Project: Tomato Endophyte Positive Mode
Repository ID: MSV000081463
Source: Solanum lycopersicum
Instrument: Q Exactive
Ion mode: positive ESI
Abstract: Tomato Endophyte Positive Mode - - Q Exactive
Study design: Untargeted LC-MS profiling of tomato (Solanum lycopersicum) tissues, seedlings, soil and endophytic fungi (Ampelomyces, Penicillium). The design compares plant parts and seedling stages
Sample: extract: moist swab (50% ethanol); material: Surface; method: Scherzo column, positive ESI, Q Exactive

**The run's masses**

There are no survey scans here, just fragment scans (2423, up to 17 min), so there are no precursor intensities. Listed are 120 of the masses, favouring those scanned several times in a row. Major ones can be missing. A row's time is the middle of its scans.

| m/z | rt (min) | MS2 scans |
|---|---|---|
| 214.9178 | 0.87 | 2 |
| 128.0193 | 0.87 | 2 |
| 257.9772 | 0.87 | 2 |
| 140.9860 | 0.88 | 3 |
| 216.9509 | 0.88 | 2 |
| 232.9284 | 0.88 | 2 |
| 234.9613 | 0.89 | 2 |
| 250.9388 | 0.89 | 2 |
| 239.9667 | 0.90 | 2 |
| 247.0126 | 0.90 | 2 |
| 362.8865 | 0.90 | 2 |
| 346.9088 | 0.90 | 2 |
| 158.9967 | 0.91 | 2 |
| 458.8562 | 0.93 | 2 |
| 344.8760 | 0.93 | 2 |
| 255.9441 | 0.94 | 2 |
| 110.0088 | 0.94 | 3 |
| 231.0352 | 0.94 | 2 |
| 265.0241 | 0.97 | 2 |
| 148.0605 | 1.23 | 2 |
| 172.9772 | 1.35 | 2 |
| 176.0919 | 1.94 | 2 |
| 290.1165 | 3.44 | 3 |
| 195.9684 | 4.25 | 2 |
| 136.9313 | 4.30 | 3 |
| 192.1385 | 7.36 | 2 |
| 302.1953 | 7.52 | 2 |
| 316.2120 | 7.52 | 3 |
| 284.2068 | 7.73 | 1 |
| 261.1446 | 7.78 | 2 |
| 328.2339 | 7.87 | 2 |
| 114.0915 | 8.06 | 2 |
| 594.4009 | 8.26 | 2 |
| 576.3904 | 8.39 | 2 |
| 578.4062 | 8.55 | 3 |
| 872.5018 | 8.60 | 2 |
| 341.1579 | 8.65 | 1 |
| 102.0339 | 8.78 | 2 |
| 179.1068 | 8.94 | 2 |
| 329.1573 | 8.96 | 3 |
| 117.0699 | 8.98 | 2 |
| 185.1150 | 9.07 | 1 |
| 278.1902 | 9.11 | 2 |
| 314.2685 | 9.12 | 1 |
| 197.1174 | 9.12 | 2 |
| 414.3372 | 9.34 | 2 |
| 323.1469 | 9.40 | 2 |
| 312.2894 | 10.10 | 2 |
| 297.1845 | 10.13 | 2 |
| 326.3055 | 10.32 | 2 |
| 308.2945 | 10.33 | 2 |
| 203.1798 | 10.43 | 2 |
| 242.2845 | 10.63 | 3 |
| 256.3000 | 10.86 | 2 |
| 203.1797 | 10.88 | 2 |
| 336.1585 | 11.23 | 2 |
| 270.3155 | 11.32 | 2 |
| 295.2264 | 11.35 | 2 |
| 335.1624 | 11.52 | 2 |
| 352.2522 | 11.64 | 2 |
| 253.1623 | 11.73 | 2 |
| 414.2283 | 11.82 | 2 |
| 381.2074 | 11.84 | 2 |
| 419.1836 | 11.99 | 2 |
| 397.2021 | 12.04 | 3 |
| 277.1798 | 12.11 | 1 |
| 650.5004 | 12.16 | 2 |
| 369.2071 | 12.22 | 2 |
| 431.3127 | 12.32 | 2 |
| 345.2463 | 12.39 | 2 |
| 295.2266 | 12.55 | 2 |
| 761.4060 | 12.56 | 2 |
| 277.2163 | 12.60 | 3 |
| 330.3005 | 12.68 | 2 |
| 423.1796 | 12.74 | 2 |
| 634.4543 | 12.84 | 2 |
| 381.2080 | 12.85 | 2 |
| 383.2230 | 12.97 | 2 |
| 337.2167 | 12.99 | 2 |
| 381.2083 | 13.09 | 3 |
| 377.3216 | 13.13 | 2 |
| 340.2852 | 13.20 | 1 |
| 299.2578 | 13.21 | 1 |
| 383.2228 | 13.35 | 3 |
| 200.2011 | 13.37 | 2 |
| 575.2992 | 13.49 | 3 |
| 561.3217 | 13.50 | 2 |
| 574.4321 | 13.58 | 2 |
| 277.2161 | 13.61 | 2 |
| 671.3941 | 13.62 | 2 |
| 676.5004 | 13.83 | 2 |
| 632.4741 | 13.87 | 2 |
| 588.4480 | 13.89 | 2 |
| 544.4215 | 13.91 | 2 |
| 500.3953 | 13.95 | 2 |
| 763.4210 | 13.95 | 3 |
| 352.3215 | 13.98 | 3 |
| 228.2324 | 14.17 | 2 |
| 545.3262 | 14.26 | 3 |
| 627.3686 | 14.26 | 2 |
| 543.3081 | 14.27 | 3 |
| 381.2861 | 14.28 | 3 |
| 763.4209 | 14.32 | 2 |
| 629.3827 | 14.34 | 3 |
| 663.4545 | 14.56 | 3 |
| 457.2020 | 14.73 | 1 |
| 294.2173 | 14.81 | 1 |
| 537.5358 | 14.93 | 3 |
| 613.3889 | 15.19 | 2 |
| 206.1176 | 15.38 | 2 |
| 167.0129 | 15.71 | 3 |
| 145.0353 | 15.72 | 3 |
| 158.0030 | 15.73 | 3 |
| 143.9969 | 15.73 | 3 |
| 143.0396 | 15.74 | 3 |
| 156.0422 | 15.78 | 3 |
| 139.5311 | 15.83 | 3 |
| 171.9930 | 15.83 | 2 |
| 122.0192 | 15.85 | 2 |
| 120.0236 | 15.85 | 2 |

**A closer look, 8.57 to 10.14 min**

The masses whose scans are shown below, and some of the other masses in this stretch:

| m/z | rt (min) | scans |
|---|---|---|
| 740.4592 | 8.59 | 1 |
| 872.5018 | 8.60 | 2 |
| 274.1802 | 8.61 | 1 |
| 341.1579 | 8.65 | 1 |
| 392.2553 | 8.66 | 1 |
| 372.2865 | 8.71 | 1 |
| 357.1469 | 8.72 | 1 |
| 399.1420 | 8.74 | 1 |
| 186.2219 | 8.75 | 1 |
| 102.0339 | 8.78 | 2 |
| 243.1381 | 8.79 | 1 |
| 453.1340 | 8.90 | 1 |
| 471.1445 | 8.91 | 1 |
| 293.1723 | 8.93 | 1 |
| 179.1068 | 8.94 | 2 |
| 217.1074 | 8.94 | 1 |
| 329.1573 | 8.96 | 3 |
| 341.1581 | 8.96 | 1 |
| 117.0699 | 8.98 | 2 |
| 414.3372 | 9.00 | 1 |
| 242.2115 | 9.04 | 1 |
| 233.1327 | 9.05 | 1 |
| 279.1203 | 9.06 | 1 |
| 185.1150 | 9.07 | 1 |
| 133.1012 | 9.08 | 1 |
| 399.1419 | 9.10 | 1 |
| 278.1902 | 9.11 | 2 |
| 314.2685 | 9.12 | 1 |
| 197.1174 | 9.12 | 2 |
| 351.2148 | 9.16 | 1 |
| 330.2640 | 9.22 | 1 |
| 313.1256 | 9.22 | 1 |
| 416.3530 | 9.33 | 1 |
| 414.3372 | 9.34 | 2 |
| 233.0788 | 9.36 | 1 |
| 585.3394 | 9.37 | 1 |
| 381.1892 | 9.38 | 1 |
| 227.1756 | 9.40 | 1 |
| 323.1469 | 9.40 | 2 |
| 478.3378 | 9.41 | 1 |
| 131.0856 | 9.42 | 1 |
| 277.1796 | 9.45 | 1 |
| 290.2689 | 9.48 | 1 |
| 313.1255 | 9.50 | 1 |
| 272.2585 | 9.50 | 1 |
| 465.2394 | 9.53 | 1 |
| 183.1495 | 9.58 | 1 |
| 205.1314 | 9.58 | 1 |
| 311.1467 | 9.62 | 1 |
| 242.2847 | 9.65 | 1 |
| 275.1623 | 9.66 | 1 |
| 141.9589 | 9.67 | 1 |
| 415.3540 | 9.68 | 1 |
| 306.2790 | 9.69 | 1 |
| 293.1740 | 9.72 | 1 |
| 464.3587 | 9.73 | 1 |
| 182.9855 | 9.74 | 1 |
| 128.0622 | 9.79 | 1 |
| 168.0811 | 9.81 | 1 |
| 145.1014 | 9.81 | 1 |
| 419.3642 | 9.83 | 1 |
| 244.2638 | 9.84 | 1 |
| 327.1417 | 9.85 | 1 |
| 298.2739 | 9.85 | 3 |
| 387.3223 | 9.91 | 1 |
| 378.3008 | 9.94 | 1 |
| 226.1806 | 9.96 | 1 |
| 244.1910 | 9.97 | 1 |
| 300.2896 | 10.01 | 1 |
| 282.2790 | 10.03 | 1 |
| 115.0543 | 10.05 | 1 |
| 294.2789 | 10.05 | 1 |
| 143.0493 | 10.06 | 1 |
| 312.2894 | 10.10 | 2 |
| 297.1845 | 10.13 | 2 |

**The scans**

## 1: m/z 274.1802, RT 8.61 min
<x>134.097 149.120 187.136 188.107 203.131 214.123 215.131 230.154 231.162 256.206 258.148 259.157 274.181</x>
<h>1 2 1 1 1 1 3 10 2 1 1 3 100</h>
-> Ion formula C17H24NO2+; adduct and structure open.
Peak assignments:
  134.097 C9H12N+ (C8H12O2 lost)
  149.120 C10H15N+•
  187.136 C13H17N+•
  188.107 C12H14NO+ (C5H10O lost)
  203.131 C13H17NO+•
  214.123 C14H16NO+ (C3H8O lost)
  215.131 C14H17NO+•
  230.154 C15H20NO+ (C2H4O lost)
  231.162 C15H21NO+•
  259.157 C16H21NO2+•
  274.181 precursor

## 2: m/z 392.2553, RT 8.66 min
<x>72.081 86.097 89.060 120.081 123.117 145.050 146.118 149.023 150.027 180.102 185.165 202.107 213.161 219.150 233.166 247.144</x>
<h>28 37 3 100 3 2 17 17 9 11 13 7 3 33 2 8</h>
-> C21H34N3O4+; most likely C21H33N3O4 as [M+H]+. No structure assigned. Class: Polypeptides.
Peak assignments:
  72.081 C4H10N+
  86.097 C5H12N+
  120.081 C8H10N+
  146.118 C7H16NO2+
  149.023 C8H5O3+
  180.102 C10H14NO2+
  185.165 C10H21N2O+
  202.107 C9H16NO4+ (C12H18N2 lost)
  219.150 C13H19N2O+ (C8H15NO3 lost)
  247.144 C14H19N2O2+ (C7H15NO2 lost)

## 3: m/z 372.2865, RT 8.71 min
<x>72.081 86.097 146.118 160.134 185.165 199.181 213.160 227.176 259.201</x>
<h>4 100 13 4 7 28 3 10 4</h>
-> C19H38N3O4+; most likely C19H37N3O4 as [M+H]+. No structure assigned.
Peak assignments:
  86.097 C5H12N+
  146.118 C7H16NO2+
  160.134 C8H18NO2+
  185.165 C10H21N2O+ (C9H17NO3 lost)
  199.181 C11H23N2O+ (C8H15NO3 lost)
  227.176 C12H23N2O2+ (C7H15NO2 lost)

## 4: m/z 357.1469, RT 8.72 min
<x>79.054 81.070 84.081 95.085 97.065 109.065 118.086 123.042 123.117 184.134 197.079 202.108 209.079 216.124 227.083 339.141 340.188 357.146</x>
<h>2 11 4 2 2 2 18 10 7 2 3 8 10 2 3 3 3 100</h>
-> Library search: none. No formula scored well. Fragments with one fitting formula: 123.117 C9H15+, 118.086 C5H12NO2+, 109.065 C7H9O+, 97.065 C6H9O+, 95.085 C7H11+, 84.081 C5H10N+, 81.070 C6H9+, 79.054 C6H7+. Possible markers: 84.081 (lysine or pipecolate immonium).

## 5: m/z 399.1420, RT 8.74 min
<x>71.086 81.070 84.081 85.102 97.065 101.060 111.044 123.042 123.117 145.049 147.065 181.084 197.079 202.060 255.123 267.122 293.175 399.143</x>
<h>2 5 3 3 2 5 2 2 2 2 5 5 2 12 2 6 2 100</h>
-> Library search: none. No formula scored well. Fragments with one fitting formula: 123.117 C9H15+, 111.044 C6H7O2+, 101.060 C5H9O2+, 97.065 C6H9O+, 85.102 C6H13+, 84.081 C5H10N+, 81.070 C6H9+, 71.086 C5H11+. Possible markers: 84.081 (lysine or pipecolate immonium).

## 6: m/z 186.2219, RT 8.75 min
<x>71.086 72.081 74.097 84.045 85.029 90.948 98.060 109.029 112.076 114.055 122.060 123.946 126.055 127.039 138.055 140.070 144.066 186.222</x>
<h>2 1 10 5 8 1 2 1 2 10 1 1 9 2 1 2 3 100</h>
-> Ion formula probably C12H28N+. A better scan would help confirm this.

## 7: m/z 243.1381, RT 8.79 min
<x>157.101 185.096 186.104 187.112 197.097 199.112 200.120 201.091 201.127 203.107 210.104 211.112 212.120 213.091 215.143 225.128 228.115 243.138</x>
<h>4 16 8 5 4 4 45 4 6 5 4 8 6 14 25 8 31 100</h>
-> Ion formula C16H19O2+; adduct and structure open.
Peak assignments:
  157.101 C12H13+ (C4H6O2 lost)
  185.096 C13H13O+ (C3H6O lost)
  186.104 C13H14O+•
  187.112 C13H15O+ (C3H4O lost)
  197.097 C14H13O+ (C2H6O lost)
  199.112 C14H15O+ (C2H4O lost)
  200.120 C14H16O+•
  201.091 C13H13O2+ (C3H6 lost)
  201.127 C14H17O+ (C2H2O lost)
  203.107 C13H15O2+ (C3H4 lost)
  211.112 C15H15O+ (CH4O lost)
  212.120 C15H16O+•
  213.091 C14H13O2+ (C2H6 lost)
  215.143 C15H19O+ (CO lost)
  225.128 C16H17O+ (H2O lost)
  228.115 C15H16O2+•
  243.138 precursor

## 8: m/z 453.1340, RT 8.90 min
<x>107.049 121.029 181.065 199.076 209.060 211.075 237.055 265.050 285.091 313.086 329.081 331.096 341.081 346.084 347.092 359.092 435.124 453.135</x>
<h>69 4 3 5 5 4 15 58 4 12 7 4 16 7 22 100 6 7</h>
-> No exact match. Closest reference: Pallidol, Oc1ccc(C2c3c(O)cc(O)cc3C3C(c4ccc(O)cc4)c4c(O)cc(O)cc4C23)cc1 ([M+H]+ 455.1489), shifted by -2.0157 (-H2). (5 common, 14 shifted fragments) So [M+H]+ of C28H20O6. Most simply two fewer hydrogens (one more ring or double bond), position undetermined. The link is tentative.
Peak assignments:
  107.049 C7H7O+
  121.029 C7H5O2+
  199.076 C13H11O2+
  209.060 C14H9O2+
  211.075 C14H11O2+
  237.055 C15H9O3+
  265.050 C16H9O4+ (C12H12O2 lost)
  285.091 C20H13O2+ (C8H8O4 lost)
  313.086 C21H13O3+ (C7H8O3 lost)
  331.096 C21H15O4+ (C7H6O2 lost)
  341.081 C22H13O4+ (C6H8O2 lost)
  347.092 C21H15O5+ (C7H6O lost)
  359.092 C22H15O5+ (C6H6O lost)
  453.135 precursor

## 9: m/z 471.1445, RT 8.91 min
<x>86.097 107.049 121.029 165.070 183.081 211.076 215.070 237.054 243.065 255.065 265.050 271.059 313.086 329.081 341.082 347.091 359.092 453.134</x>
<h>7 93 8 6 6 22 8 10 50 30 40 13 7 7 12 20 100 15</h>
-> C28H23O7+; most likely C28H22O7 as [M+H]+. No structure assigned.
Peak assignments:
  107.049 C7H7O+
  121.029 C7H5O2+
  165.070 C13H9+
  183.081 C13H11O+
  211.076 C14H11O2+
  215.070 C13H11O3+
  237.054 C15H9O3+
  243.065 C14H11O4+
  255.065 C15H11O4+
  265.050 C16H9O4+
  313.086 C21H13O3+ (C7H10O4 lost)
  329.081 C21H13O4+ (C7H10O3 lost)
  341.082 C22H13O4+ (C6H10O3 lost)
  347.091 C21H15O5+ (C7H8O2 lost)
  359.092 C22H15O5+ (C6H8O2 lost)
  453.134 C28H21O6+ (H2O lost)
Chance of each structure for C28H22O7 [M+H]+:
  Ampelopsin A, Oc1ccc(C2Oc3cc(O)cc4c3C2c2cc(O)cc(O)c2C(c2ccc(O)cc2)C4O)cc1 (0.33)
  Oc1ccc(C(O)C2c3cc(O)cc4c3C(c3cc(O)cc(O)c32)C(c2ccc(O)cc2)O4)cc1 (0.04)
  Oc1ccc(C2OC3c4cc(O)cc(O)c4C2c2cc(O)cc(O)c2C3c2ccc(O)cc2)cc1 (0.03)
  none of these (0.60)

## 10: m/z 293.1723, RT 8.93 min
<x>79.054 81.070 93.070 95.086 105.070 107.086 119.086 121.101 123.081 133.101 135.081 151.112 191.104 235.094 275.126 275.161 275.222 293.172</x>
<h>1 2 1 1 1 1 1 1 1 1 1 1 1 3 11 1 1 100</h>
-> C15H26NaO4+; most likely C15H26O4 as [M+Na]+. No structure assigned.

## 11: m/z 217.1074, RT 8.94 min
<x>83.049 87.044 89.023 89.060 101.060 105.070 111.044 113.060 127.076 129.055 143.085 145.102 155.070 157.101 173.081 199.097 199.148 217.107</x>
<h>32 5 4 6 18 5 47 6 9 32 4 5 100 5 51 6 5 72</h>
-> Ion formula C10H17O5+; adduct and structure open.
Peak assignments:
  83.049 C5H7O+ (C5H10O4 lost)
  87.044 C4H7O2+ (C6H10O3 lost)
  89.023 C3H5O3+ (C7H12O2 lost)
  89.060 C4H9O2+ (C6H8O3 lost)
  101.060 C5H9O2+ (C5H8O3 lost)
  105.070 C8H9+
  111.044 C6H7O2+ (C4H10O3 lost)
  113.060 C6H9O2+ (C4H8O3 lost)
  127.076 C7H11O2+ (C3H6O3 lost)
  129.055 C6H9O3+ (C4H8O2 lost)
  155.070 C8H11O3+ (C2H6O2 lost)
  173.081 C8H13O4+ (C2H4O lost)
  199.097 C10H15O4+ (H2O lost)
  217.107 precursor

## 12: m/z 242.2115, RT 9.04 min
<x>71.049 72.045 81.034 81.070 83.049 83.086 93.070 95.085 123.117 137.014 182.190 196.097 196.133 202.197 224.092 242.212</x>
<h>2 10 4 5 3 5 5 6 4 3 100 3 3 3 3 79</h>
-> C14H28NO2+; most likely C14H27NO2 as [M+H]+. No structure assigned.
Peak assignments:
  72.045 C3H6NO+ (C11H22O lost)
  81.070 C6H9+ (C8H19NO2 lost)
  83.086 C6H11+ (C8H17NO2 lost)
  93.070 C7H9+
  95.085 C7H11+ (C7H17NO2 lost)
  182.190 C12H24N+ (C2H4O2 lost)
  242.212 precursor

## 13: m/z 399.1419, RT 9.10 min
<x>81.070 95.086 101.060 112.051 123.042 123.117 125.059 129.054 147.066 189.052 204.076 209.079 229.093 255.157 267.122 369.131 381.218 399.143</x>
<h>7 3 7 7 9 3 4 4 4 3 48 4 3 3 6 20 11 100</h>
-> C20H24NaO7+; most likely C20H24O7 as [M+Na]+. No structure assigned.
Peak assignments:
  81.070 C6H9+
  95.086 C7H11+
  101.060 C5H9O2+
  123.042 C5H8NaO2+
  123.117 C9H15+
  129.054 C6H9O3+
  147.066 C6H11O4+
  189.052 C9H10NaO3+
  204.076 C10H13NaO3+•
  209.079 C9H14NaO4+ (C11H10O3 lost)
  267.122 C12H20NaO5+ (C8H4O2 lost)
  369.131 C19H22NaO6+ (CH2O lost)
  399.143 precursor
Chance of each structure for C20H24O7 [M+Na]+:
  COc1cc(C(=O)C(CO)Oc2ccc(CCCO)cc2OC)ccc1O (in silico) (0.13)
  none of these (0.87)

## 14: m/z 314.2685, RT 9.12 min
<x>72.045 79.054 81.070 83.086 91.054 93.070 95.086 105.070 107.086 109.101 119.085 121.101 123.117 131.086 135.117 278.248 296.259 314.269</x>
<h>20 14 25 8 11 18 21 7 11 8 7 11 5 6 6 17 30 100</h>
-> Ion formula probably C18H36NO3+.
Peak assignments:
  72.045 C3H6NO+
  79.054 C6H7+
  81.070 C6H9+
  83.086 C6H11+
  91.054 C7H7+
  93.070 C7H9+
  95.086 C7H11+
  105.070 C8H9+
  107.086 C8H11+
  109.101 C8H13+
  119.085 C9H11+
  121.101 C9H13+
  123.117 C9H15+ (C9H21NO3 lost)
  131.086 C10H11+
  135.117 C10H15+
  278.248 C18H32NO+ (2 H2O lost)
  296.259 C18H34NO2+ (H2O lost)
  314.269 precursor

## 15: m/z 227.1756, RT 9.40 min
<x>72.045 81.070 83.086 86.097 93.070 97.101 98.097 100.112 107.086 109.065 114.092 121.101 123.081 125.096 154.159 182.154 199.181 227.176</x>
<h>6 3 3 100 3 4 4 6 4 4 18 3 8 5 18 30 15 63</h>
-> Ion formula C12H23N2O2+; adduct and structure open. Class: Carboxylic acids and derivatives.
Peak assignments:
  72.045 C3H6NO+ (C9H17NO lost)
  86.097 C5H12N+ (C7H11NO2 lost)
  97.101 C7H13+ (C5H10N2O2 lost)
  98.097 C6H12N+ (C6H11NO2 lost)
  100.112 C6H14N+ (C6H9NO2 lost)
  114.092 C6H12NO+ (C6H11NO lost)
  123.081 C8H11O+ (C4H12N2O lost)
  125.096 C8H13O+ (C4H10N2O lost)
  154.159 C10H20N+ (C2H3NO2 lost)
  182.154 C11H20NO+ (CH3NO lost)
  199.181 C11H23N2O+ (CO lost)
  227.176 precursor

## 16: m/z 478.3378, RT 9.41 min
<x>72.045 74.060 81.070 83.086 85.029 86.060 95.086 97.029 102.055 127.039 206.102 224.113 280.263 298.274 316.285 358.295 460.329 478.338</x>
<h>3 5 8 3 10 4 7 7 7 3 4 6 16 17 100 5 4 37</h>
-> Ion formula C24H48NO8+; adduct and structure open. Class: Sphingolipids.
Peak assignments:
  74.060 C3H8NO+
  81.070 C6H9+
  85.029 C4H5O2+
  95.086 C7H11+
  97.029 C5H5O2+
  102.055 C4H8NO2+
  206.102 C8H16NO5+
  224.113 C8H18NO6+
  280.263 C18H34NO+ (C6H14O7 lost)
  298.274 C18H36NO2+ (C6H12O6 lost)
  316.285 C18H38NO3+ (C6H10O5 lost)
  358.295 C20H40NO4+ (C4H8O4 lost)
  460.329 C24H46NO7+ (H2O lost)
  478.338 precursor

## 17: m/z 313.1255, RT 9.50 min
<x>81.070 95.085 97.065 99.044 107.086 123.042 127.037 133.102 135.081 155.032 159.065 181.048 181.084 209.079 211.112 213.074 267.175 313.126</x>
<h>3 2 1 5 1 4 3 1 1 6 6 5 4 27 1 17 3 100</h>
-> C13H22NaO7+; most likely C13H22O7 as [M+Na]+. No structure assigned.
Peak assignments:
  81.070 C6H9+
  95.085 C7H11+
  97.065 C6H9O+
  99.044 C5H7O2+
  123.042 C5H8NaO2+ (C8H14O5 lost)
  127.037 C4H8NaO3+ (C9H14O4 lost)
  155.032 C5H8NaO4+ (C8H14O3 lost)
  159.065 C7H11O4+ (C6H11NaO3 lost)
  181.048 C7H10NaO4+ (C6H12O3 lost)
  181.084 C8H14NaO3+ (C5H8O4 lost)
  209.079 C9H14NaO4+ (C4H8O3 lost)
  213.074 C8H14NaO5+ (C5H8O2 lost)
  313.126 precursor

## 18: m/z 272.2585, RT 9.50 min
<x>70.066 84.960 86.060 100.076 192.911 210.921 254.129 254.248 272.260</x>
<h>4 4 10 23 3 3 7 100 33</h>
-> C16H34NO2+; most likely C16H33NO2 as [M+H]+. No structure assigned.
Peak assignments:
  86.060 C4H8NO+ (C12H26O lost)
  100.076 C5H10NO+ (C11H24O lost)
  254.248 C16H32NO+ (H2O lost)
  272.260 precursor
Chance of each structure for C16H33NO2 [M+H]+:
  CCCCCCCCCCCCN1CCOC(O)C1 (in silico) (0.11)
  none of these (0.89)

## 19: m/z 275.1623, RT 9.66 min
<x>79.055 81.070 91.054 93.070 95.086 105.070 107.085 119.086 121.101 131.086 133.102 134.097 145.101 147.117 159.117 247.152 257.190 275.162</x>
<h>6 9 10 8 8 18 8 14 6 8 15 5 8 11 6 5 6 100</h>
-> Ion formula probably C15H24NaO3+.
Peak assignments:
  79.055 C6H7+ (C9H17NaO3 lost)
  81.070 C6H9+ (C9H15NaO3 lost)
  91.054 C7H7+ (C8H17NaO3 lost)
  93.070 C7H9+ (C8H15NaO3 lost)
  95.086 C7H11+ (C8H13NaO3 lost)
  105.070 C8H9+ (C7H15NaO3 lost)
  107.085 C8H11+ (C7H13NaO3 lost)
  119.086 C9H11+ (C6H13NaO3 lost)
  121.101 C9H13+ (C6H11NaO3 lost)
  131.086 C10H11+
  133.102 C10H13+ (C5H11NaO3 lost)
  145.101 C11H13+
  147.117 C11H15+ (C4H9NaO3 lost)
  159.117 C12H15+
  275.162 precursor

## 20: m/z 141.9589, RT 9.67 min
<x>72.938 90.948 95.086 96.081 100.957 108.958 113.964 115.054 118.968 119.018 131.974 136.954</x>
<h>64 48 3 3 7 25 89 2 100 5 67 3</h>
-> Likely inorganic or metal-containing ion.

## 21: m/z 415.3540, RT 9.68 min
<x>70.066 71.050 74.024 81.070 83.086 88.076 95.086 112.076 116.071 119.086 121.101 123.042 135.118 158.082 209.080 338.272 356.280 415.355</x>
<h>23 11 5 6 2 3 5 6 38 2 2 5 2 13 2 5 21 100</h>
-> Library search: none. Ranked ion formulas (unconfirmed): C23H47N2O4+, score 0.39. Precursor loses C3H9N to 356.280. Fragments with one fitting formula: 158.082 C7H12NO3+, 121.101 C9H13+, 119.086 C9H11+, 116.071 C5H10NO2+, 112.076 C6H10NO+, 95.086 C7H11+, 88.076 C4H10NO+, 83.086 C6H11+, 81.070 C6H9+, 74.024 C2H4NO2+, 71.050 C4H7O+, 70.066 C4H8N+. Possible markers: 70.066 (proline immonium).

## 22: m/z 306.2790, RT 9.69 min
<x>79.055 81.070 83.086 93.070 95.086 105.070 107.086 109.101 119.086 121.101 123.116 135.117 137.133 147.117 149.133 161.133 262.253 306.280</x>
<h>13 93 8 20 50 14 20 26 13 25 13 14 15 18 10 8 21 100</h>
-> Tentatively the lipid FA 20:3 amide (C20H35NO, [M+H]+).
Peak assignments:
  79.055 C6H7+
  81.070 C6H9+
  83.086 C6H11+
  93.070 C7H9+
  95.086 C7H11+
  105.070 C8H9+
  107.086 C8H11+ (C12H25NO lost)
  109.101 C8H13+ (C12H23NO lost)
  119.086 C9H11+ (C11H25NO lost)
  121.101 C9H13+ (C11H23NO lost)
  123.116 C9H15+ (C11H21NO lost)
  135.117 C10H15+ (C10H21NO lost)
  137.133 C10H17+ (C10H19NO lost)
  147.117 C11H15+ (C9H21NO lost)
  149.133 C11H17+ (C9H19NO lost)
  161.133 C12H17+ (C8H19NO lost)
  262.253 C18H32N+ (C2H4O lost)
  306.280 precursor

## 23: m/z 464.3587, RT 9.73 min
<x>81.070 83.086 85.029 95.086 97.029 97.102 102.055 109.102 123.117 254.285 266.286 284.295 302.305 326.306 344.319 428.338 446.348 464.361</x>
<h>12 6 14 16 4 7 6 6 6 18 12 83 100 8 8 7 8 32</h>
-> Ion formula C24H50NO7+; adduct and structure open.
Peak assignments:
  81.070 C6H9+
  83.086 C6H11+
  85.029 C4H5O2+
  95.086 C7H11+
  97.029 C5H5O2+
  97.102 C7H13+
  102.055 C4H8NO2+
  109.102 C8H13+
  123.117 C9H15+
  254.285 C17H36N+
  266.286 C18H36N+ (C6H14O7 lost)
  284.295 C18H38NO+ (C6H12O6 lost)
  302.305 C18H40NO2+ (C6H10O5 lost)
  326.306 C20H40NO2+ (C4H10O5 lost)
  428.338 C24H46NO5+ (2 H2O lost)
  446.348 C24H48NO6+ (H2O lost)
  464.361 precursor

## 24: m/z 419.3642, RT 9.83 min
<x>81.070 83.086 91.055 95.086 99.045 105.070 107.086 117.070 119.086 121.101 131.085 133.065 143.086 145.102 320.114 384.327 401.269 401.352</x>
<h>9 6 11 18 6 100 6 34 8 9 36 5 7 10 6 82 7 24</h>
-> C26H47N2O2+; most likely C26H46N2O2 as [M+H]+. No structure assigned.
Peak assignments:
  81.070 C6H9+
  83.086 C6H11+
  91.055 C7H7+
  95.086 C7H11+
  99.045 C5H7O2+
  105.070 C8H9+
  107.086 C8H11+
  117.070 C9H9+
  119.086 C9H11+
  121.101 C9H13+
  131.085 C10H11+
  133.065 C9H9O+
  143.086 C11H11+
  145.102 C11H13+
  384.327 C26H42NO+ (H2O + NH3 lost)
  401.352 C26H45N2O+ (H2O lost)

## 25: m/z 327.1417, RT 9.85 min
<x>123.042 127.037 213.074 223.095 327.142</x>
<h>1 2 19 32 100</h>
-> C14H24NaO7+; most likely C14H24O7 as [M+Na]+. No structure assigned.
Peak assignments:
  127.037 C4H8NaO3+
  213.074 C8H14NaO5+ (C6H10O2 lost)
  223.095 C10H16NaO4+ (C4H8O3 lost)
  327.142 precursor
Chance of each structure for C14H24O7 [M+Na]+:
  CCOC(=O)CC(C)OC(=O)CC(C)OC(=O)CC(C)O (0.35)
  none of these (0.65)

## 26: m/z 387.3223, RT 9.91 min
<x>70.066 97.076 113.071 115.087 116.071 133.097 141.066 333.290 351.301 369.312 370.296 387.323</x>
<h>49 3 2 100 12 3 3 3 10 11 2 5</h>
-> Tentative: 3-hydroxyhexadecanoyl ornithine (C21H42N2O4, [M+H]+), CCCCCCCCCCCCCC(O)CC(=O)NC(CCCN)C(=O)O, or a close isomer. The spectrum does not place double bonds or branches.
Peak assignments:
  70.066 C4H8N+
  113.071 C5H9N2O+
  115.087 C5H11N2O+
  116.071 C5H10NO2+
  133.097 C5H13N2O2+
  351.301 C21H39N2O2+ (2 H2O lost)
  369.312 C21H41N2O3+ (H2O lost)
  387.323 precursor

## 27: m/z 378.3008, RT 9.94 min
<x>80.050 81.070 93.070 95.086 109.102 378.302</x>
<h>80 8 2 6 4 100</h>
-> Ion formula C23H40NO3+; adduct and structure open.
Peak assignments:
  80.050 C5H6N+
  81.070 C6H9+
  95.086 C7H11+
  109.102 C8H13+
  378.302 precursor

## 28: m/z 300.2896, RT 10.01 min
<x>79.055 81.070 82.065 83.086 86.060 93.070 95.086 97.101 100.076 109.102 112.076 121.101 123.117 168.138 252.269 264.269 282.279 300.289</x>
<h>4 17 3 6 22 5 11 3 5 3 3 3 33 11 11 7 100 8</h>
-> C18H38NO2+; most likely C18H37NO2 as [M+H]+. No structure assigned.
Peak assignments:
  81.070 C6H9+
  83.086 C6H11+
  86.060 C4H8NO+
  93.070 C7H9+
  95.086 C7H11+
  100.076 C5H10NO+
  123.117 C9H15+
  252.269 C17H34N+ (CH4O2 lost)
  264.269 C18H34N+ (2 H2O lost)
  282.279 C18H36NO+ (H2O lost)
  300.289 precursor

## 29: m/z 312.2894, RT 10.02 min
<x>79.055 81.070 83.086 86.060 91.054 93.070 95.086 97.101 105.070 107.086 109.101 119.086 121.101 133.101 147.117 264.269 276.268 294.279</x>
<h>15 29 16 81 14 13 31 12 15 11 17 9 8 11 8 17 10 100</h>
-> Tentatively the lipid SPB 19:2;O2 (C19H37NO2, [M+H]+).
Peak assignments:
  79.055 C6H7+
  81.070 C6H9+
  83.086 C6H11+
  86.060 C4H8NO+
  91.054 C7H7+
  93.070 C7H9+
  95.086 C7H11+
  97.101 C7H13+
  105.070 C8H9+
  107.086 C8H11+
  109.101 C8H13+
  119.086 C9H11+
  121.101 C9H13+
  133.101 C10H13+
  147.117 C11H15+
  264.269 C18H34N+ (CH4O2 lost)
  276.268 C19H34N+ (2 H2O lost)
  294.279 C19H36NO+ (H2O lost)

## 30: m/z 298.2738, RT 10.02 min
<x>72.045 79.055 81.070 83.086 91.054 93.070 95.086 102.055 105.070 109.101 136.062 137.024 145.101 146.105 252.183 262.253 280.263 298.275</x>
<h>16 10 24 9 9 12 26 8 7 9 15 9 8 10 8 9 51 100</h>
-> Ion formula C18H36NO2+; adduct and structure open.
Peak assignments:
  72.045 C3H6NO+
  79.055 C6H7+
  81.070 C6H9+
  83.086 C6H11+
  91.054 C7H7+
  93.070 C7H9+
  95.086 C7H11+
  102.055 C4H8NO2+ (C14H28 lost)
  105.070 C8H9+
  109.101 C8H13+ (C10H23NO2 lost)
  145.101 C11H13+
  262.253 C18H32N+ (2 H2O lost)
  280.263 C18H34NO+ (H2O lost)
  298.275 precursor

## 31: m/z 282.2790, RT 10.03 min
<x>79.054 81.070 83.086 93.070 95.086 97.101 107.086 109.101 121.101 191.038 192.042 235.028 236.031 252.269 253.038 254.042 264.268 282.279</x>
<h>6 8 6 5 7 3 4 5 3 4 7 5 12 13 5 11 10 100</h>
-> Appears at about the same time as scan 28, and the two masses fit one molecule, C18H37NO2, as [M+H]+ there and [M+H-H2O]+ here. That would make the ion C18H36NO+.
Peak assignments:
  79.054 C6H7+
  81.070 C6H9+
  83.086 C6H11+ (C12H25NO lost)
  93.070 C7H9+
  95.086 C7H11+ (C11H25NO lost)
  97.101 C7H13+ (C11H23NO lost)
  107.086 C8H11+
  109.101 C8H13+ (C10H23NO lost)
  121.101 C9H13+
  252.269 C17H34N+ (CH2O lost)
  264.268 C18H34N+ (H2O lost)
  282.279 precursor

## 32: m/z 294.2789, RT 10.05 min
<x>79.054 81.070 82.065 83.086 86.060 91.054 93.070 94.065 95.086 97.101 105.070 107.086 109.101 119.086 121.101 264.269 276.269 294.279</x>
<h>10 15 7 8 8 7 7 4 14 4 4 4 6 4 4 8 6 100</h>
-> Appears at about the same time as scan 29, and together they fit one molecule, C19H37NO2, as [M+H]+ there and [M+H-H2O]+ here. That would make the ion C19H36NO+.
Peak assignments:
  79.054 C6H7+
  81.070 C6H9+
  82.065 C5H8N+
  83.086 C6H11+
  86.060 C4H8NO+
  91.054 C7H7+
  93.070 C7H9+
  94.065 C6H8N+
  95.086 C7H11+ (C12H25NO lost)
  97.101 C7H13+ (C12H23NO lost)
  105.070 C8H9+
  107.086 C8H11+ (C11H25NO lost)
  109.101 C8H13+ (C11H23NO lost)
  119.086 C9H11+
  121.101 C9H13+ (C10H23NO lost)
  264.269 C18H34N+ (CH2O lost)
  276.269 C19H34N+ (H2O lost)
  294.279 precursor

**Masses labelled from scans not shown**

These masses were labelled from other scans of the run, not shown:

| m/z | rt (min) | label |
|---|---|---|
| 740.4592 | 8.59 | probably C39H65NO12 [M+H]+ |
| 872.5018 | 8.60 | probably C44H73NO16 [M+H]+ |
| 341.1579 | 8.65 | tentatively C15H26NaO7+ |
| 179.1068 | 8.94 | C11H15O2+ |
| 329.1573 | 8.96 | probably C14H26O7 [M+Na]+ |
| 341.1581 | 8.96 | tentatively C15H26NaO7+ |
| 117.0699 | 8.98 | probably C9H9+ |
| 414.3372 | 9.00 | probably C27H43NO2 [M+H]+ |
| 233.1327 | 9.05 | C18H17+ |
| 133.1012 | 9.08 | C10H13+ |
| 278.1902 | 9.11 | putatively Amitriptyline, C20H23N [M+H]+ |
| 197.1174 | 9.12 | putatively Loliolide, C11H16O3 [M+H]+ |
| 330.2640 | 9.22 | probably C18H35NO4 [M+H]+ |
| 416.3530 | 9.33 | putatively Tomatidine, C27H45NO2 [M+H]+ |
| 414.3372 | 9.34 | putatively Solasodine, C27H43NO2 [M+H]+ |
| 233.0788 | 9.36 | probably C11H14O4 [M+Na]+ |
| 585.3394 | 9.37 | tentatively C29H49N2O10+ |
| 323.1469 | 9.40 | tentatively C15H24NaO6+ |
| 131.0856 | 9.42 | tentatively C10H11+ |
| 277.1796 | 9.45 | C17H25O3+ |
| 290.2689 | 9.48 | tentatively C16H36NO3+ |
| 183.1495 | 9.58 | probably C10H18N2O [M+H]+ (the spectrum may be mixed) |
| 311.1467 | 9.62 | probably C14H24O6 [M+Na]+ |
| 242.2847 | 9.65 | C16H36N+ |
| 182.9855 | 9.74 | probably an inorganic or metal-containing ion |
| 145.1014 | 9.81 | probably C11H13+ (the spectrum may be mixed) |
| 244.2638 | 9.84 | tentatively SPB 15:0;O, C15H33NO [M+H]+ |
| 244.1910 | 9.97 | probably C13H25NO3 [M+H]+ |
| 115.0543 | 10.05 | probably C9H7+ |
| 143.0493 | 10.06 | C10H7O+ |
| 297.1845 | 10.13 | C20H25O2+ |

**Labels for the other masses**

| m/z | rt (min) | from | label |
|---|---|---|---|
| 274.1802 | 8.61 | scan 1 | C17H24NO2+ |
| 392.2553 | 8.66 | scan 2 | probably C21H33N3O4 [M+H]+ |
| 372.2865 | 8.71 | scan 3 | probably C19H37N3O4 [M+H]+ |
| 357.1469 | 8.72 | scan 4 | unassigned |
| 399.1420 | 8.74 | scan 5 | unassigned |
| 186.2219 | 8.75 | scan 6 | tentatively C12H28N+ |
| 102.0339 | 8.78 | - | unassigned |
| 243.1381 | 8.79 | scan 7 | C16H19O2+ |
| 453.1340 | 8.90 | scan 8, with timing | probably [M+H-H2O]+ of the molecule that gives 471.1445 (C28H22O7) |
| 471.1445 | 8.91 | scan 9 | probably C28H22O7 [M+H]+ |
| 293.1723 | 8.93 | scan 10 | probably C15H26O4 [M+Na]+ |
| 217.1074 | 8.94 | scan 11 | C10H17O5+ |
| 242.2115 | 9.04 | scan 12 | probably C14H27NO2 [M+H]+ |
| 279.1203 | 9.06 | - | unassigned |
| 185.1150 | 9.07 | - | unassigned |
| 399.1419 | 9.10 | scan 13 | probably C20H24O7 [M+Na]+ |
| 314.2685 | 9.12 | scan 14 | tentatively C18H36NO3+ |
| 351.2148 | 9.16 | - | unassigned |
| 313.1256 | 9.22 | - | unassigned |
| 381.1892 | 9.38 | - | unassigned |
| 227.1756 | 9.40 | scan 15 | C12H23N2O2+ |
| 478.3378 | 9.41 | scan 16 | C24H48NO8+ |
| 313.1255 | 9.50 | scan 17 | probably C13H22O7 [M+Na]+ |
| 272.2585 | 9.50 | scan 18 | probably C16H33NO2 [M+H]+ |
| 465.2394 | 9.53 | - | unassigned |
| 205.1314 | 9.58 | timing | probably [M+Na]+ of the molecule that gives 183.1495 (C10H18N2O) |
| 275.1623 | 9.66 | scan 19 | tentatively C15H24NaO3+ |
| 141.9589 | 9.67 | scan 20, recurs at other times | probably an inorganic or metal-containing ion (perhaps background, or a peak's tail) |
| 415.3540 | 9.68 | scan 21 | unassigned |
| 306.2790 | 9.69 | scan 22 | tentatively FA 20:3 amide, C20H35NO [M+H]+ |
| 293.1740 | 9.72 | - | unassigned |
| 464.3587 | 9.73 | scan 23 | C24H50NO7+ |
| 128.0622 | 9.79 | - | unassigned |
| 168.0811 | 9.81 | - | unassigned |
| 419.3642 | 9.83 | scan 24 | probably C26H46N2O2 [M+H]+ |
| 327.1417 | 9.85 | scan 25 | probably C14H24O7 [M+Na]+ |
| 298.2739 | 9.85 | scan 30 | C18H36NO2+ |
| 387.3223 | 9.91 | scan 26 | tentatively 3-hydroxyhexadecanoyl ornithine or an isomer, C21H42N2O4 [M+H]+ |
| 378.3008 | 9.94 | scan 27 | C23H40NO3+ |
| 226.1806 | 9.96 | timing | probably [M+H-H2O]+ of the molecule that gives 244.1910 (C13H25NO3) |
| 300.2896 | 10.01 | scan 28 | probably C18H37NO2 [M+H]+ |
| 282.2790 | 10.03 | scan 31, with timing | probably [M+H-H2O]+ of the molecule that gives 300.2896 (C18H37NO2) |
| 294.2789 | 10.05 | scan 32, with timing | probably [M+H-H2O]+ of the molecule that gives 312.2894 (tentatively SPB 19:2;O2) |
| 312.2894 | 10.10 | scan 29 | tentatively SPB 19:2;O2, C19H37NO2 [M+H]+ |

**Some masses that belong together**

- At 8.91 min, 2 masses probably come from one molecule, C28H22O7: 471.1445 [M+H]+ and 453.1340 [M+H-H2O]+.
- At 9.58 min, 2 masses probably come from one molecule, C10H18N2O: 183.1495 [M+H]+ and 205.1314 [M+Na]+.
- At 9.97 min, 2 masses probably come from one molecule, C13H25NO3: 244.1910 [M+H]+ and 226.1806 [M+H-H2O]+.
- At 10.01 min, 2 masses probably come from one molecule, C18H37NO2: 300.2896 [M+H]+ and 282.2790 [M+H-H2O]+.
- At 10.10 min, 2 masses probably come from one molecule, tentatively SPB 19:2;O2 (C19H37NO2): 312.2894 [M+H]+ and 294.2789 [M+H-H2O]+.